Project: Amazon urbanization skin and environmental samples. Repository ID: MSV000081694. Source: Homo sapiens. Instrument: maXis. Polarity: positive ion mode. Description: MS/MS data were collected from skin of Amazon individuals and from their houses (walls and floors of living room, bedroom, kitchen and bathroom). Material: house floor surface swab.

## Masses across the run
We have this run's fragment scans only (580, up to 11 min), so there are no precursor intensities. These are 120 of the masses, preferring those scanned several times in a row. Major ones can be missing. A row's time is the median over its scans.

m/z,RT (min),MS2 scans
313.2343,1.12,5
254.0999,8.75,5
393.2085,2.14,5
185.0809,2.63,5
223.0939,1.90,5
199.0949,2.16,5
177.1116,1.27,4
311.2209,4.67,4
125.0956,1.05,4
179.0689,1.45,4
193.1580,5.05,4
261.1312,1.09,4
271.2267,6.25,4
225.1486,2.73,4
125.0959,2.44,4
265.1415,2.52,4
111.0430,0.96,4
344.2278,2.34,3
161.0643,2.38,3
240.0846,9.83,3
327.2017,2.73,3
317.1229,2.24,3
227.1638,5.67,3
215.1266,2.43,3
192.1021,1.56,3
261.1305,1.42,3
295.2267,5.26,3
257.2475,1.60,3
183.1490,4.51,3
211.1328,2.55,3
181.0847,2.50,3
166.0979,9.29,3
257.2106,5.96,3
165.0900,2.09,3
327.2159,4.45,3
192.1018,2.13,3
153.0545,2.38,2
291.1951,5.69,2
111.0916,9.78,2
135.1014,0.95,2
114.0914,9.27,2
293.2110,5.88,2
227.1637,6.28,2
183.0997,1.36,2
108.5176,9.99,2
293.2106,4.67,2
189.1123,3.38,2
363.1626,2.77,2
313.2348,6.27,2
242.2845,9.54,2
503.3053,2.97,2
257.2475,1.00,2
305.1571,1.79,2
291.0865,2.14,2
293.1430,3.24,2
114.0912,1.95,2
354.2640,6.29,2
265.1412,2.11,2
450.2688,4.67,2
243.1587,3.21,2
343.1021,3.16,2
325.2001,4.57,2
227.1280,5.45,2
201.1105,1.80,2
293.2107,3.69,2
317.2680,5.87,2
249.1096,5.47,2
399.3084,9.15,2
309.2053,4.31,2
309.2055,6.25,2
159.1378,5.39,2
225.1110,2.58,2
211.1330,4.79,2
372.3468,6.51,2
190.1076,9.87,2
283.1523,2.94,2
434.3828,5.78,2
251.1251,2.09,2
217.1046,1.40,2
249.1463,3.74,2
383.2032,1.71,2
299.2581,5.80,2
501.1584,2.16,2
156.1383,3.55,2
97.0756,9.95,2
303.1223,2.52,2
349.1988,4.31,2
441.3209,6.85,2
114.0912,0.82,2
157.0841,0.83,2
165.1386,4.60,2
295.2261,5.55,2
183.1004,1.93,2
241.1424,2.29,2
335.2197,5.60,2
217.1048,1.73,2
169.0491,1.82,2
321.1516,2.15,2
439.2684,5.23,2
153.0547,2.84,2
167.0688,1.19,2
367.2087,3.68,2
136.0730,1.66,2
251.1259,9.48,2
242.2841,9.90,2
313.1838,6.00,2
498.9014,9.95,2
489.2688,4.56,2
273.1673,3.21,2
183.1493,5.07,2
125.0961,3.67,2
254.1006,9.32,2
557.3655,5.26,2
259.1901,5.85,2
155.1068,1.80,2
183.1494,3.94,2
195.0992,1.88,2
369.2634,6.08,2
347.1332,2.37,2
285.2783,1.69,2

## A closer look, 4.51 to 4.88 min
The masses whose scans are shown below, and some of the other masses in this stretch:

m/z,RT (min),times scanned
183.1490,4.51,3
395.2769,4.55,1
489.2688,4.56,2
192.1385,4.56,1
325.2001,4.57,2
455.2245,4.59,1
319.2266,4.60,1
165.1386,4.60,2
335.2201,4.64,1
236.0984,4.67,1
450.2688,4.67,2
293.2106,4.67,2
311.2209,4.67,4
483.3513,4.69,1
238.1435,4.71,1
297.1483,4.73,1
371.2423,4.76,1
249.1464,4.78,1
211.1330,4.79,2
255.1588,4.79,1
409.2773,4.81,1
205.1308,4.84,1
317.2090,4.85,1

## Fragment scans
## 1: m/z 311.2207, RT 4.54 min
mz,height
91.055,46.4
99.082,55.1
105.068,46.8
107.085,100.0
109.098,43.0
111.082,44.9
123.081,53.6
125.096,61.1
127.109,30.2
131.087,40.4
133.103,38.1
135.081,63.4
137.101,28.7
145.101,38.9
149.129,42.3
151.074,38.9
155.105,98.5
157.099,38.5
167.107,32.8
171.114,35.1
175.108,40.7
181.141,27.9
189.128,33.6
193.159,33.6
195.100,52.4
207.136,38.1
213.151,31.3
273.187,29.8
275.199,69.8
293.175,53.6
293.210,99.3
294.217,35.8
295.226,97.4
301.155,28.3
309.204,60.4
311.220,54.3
Fragments: 293.210 C18H29O3+, 275.199 C18H27O2+, 135.081 C9H11O+, 125.096 C8H13O+, 123.081 C8H11O+, 107.085 C8H11+. Best ion formula, uncertain: C18H31O4+.

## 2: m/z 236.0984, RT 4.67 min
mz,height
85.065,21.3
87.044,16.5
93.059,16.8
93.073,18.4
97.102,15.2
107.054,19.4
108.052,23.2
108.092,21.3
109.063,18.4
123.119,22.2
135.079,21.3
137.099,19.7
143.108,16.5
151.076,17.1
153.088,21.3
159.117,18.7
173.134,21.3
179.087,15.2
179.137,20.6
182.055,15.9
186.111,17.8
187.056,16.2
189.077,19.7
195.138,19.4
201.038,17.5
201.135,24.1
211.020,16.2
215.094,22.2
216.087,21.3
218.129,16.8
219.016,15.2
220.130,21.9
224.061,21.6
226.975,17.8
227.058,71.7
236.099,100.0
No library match. Formula: undetermined. Low-mass fragments fit 159.117 C12H15+, 87.044 C4H7O2+.

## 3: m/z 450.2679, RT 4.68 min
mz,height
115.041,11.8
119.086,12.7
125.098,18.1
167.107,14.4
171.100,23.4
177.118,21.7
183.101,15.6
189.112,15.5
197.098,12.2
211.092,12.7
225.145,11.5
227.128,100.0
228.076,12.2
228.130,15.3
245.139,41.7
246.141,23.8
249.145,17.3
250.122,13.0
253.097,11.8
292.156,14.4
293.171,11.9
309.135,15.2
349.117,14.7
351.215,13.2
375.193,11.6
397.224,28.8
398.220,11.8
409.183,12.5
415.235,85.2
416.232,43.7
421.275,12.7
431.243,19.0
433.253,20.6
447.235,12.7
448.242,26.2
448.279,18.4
Best ion formula, uncertain: C21H40NO9+. A better scan would help confirm this.

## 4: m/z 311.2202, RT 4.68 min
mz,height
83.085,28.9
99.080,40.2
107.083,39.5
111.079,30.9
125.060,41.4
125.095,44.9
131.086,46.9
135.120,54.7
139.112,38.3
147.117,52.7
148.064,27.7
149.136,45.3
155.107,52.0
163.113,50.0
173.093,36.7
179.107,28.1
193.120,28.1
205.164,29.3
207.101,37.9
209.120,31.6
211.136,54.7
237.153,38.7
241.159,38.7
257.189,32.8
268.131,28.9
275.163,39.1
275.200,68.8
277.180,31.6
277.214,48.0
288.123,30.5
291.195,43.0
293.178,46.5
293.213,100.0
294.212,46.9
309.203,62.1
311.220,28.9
Peaks explained: 293.213 C18H29O3+, 275.200 C18H27O2+. Best ion formula, uncertain: C18H31O4+.

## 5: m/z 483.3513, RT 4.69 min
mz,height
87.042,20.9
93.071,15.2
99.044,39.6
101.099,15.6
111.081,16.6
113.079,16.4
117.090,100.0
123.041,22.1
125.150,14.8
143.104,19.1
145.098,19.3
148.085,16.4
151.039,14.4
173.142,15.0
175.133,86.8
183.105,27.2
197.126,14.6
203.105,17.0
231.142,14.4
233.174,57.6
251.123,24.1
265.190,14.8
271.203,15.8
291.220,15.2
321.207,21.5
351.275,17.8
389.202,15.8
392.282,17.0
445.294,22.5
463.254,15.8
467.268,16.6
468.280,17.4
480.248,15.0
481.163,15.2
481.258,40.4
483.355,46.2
Fragments: 233.174 C12H25O4+, 175.133 C9H19O3+, 117.090 C6H13O2+, 99.044 C5H7O2+. [M+H]+ of C24H50O9, probably PPG (8), CC(O)COC(C)COC(C)COC(C)COC(C)COC(C)COC(C)COC(C)CO. Some main peaks are unassigned, so the spectrum may be mixed.

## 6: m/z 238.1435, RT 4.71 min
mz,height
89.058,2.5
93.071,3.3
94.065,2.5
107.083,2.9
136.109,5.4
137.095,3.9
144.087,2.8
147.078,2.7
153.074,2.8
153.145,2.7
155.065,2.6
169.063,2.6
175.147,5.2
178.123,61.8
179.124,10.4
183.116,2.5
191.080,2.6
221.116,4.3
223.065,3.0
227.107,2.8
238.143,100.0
Fragments: 221.116 C13H17O3+, 178.123 C11H16NO+. Ion C13H20NO3+, likely [M+H]+ of C13H19NO3; structure open.

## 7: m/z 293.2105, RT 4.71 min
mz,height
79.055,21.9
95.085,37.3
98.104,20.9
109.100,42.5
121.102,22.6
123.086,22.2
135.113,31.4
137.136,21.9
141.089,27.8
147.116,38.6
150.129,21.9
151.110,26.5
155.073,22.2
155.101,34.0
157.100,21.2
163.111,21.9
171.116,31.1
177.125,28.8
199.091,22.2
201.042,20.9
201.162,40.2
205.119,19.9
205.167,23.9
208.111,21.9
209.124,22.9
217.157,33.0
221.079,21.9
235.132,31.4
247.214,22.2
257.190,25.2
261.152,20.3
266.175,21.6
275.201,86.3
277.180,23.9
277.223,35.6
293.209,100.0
The ion is C18H29O3+. Another ion of the same compound would help confirm this.

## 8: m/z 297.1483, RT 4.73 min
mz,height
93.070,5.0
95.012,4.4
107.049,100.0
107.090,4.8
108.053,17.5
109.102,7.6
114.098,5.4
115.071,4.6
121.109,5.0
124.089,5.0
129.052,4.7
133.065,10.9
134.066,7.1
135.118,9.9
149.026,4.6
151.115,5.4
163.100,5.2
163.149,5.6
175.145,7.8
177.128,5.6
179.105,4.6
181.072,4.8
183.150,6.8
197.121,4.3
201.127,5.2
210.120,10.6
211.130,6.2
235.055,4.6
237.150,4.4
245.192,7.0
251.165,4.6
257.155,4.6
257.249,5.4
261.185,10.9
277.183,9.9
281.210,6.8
Assigned ions: 135.118 C10H15+, 133.065 C9H9O+, 109.102 C8H13+, 107.049 C7H7O+. Ion C19H21O3+, likely [M+H]+ of C19H20O3; structure open.
Candidates for C19H20O3 [M+H]+, with the chance of each:
- Platyphyllenone, O=C(C=CCCc1ccc(O)cc1)CCc1ccc(O)cc1 (15%)
- other (85%)

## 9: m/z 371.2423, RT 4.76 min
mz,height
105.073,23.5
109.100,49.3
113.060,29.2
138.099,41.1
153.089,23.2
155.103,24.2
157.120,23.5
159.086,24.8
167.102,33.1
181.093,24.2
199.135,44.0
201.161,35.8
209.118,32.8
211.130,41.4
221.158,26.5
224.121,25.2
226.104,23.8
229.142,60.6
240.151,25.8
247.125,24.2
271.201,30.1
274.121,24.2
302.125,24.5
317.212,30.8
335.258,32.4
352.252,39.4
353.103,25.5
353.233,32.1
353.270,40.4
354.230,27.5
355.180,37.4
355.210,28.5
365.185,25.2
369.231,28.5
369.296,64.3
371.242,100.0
Fragments: 229.142 C12H21O4+, 109.100 C8H13+. Best ion formula, uncertain: C20H35O6+. Some main peaks are unassigned, so the spectrum may be mixed.

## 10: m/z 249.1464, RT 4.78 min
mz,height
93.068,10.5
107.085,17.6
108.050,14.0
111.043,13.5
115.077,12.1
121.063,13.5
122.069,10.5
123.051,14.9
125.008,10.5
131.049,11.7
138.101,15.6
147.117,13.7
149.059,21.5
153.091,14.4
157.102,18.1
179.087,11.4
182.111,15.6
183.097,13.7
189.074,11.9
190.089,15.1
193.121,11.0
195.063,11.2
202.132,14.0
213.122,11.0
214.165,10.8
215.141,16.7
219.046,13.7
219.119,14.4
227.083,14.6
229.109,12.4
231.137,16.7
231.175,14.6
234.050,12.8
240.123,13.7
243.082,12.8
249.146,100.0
Best ion formula, uncertain: C13H22NaO3+. Another ion of the same compound would help confirm this.

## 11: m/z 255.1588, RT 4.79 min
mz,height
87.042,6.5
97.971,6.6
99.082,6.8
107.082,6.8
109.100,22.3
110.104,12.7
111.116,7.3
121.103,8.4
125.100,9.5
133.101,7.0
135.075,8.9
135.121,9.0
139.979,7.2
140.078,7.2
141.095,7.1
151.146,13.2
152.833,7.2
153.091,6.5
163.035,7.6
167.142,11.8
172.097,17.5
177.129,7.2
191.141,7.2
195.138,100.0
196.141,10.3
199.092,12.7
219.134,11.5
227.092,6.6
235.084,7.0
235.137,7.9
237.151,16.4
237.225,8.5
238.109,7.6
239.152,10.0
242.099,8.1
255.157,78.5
Assigned product ions: 195.138 C12H19O2+, 167.142 C11H19O+, 153.091 C9H13O2+, 133.101 C10H13+, 109.100 C8H13+, 99.082 C6H11O+. Ion C14H23O4+, likely [M+H]+ of C14H22O4; structure open.

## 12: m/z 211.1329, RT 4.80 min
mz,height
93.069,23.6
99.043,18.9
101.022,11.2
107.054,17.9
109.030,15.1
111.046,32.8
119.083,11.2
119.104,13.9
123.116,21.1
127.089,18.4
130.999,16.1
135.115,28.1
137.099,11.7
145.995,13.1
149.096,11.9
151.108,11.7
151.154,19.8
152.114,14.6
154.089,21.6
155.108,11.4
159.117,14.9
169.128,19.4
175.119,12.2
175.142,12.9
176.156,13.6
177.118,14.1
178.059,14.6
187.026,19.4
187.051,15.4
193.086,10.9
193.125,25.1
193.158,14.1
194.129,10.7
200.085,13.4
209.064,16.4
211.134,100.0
Assigned product ions: 123.116 C9H15+, 93.069 C7H9+. The ion is C12H19O3+. Some main peaks are unassigned, so the spectrum may be mixed.

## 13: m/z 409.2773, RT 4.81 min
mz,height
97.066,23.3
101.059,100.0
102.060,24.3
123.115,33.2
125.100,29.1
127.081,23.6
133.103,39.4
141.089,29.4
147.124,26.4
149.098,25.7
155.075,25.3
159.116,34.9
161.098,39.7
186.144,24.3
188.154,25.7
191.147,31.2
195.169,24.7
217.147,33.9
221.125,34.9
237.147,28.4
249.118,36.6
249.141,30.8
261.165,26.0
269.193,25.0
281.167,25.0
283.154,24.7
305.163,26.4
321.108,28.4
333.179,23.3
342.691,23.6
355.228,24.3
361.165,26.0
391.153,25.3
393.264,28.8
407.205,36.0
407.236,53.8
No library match. Formula: undetermined. Low-mass fragments fit 147.124 C5H15N4O+, 97.066 C6H9O+.

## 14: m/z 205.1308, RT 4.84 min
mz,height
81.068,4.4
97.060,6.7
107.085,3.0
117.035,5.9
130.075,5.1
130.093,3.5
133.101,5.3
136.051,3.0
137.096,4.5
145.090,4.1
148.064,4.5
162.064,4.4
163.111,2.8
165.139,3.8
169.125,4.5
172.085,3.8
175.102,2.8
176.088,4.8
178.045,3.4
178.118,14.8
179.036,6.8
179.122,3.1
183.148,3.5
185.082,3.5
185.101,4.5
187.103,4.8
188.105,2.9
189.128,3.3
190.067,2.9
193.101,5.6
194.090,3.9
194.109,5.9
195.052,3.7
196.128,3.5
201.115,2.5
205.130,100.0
Best ion formula, uncertain: C10H18N2NaO+. Another ion of the same compound would help confirm this.

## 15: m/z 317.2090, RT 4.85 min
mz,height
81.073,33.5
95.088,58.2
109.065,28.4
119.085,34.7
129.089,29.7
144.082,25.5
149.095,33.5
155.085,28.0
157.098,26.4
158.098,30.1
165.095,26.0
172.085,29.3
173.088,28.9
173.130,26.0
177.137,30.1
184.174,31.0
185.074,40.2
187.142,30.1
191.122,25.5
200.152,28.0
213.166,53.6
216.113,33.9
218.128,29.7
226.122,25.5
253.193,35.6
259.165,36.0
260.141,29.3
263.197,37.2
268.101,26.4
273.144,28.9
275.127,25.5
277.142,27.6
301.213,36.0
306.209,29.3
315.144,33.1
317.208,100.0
The ion is C18H30NaO3+. Another ion of the same compound would help confirm this.

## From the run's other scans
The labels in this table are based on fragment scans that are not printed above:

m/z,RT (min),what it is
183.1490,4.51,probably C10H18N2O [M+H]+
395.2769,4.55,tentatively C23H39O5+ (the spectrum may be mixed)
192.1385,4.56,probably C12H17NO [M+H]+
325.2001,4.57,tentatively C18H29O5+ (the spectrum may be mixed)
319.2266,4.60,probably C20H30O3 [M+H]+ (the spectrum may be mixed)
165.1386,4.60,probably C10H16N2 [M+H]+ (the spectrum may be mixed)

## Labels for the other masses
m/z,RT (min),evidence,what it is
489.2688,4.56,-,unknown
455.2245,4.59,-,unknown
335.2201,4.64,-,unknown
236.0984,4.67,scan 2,unknown
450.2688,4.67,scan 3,tentatively C21H40NO9+
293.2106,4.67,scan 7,probably C18H29O3+
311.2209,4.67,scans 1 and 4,tentatively C18H31O4+
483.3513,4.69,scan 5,"likely PPG (8), C24H50O9 [M+H]+ (the spectrum may be mixed), usually a lab contaminant"
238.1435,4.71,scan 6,probably C13H19NO3 [M+H]+
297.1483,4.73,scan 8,probably C19H20O3 [M+H]+
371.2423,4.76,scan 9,tentatively C20H35O6+ (the spectrum may be mixed)
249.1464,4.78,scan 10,tentatively C13H22NaO3+
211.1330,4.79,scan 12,probably C12H19O3+ (the spectrum may be mixed)
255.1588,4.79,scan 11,probably C14H22O4 [M+H]+
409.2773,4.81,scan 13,unknown
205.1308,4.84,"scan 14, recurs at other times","tentatively C10H18N2NaO+ (perhaps background, or a peak's tail)"
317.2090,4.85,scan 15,probably C18H30NaO3+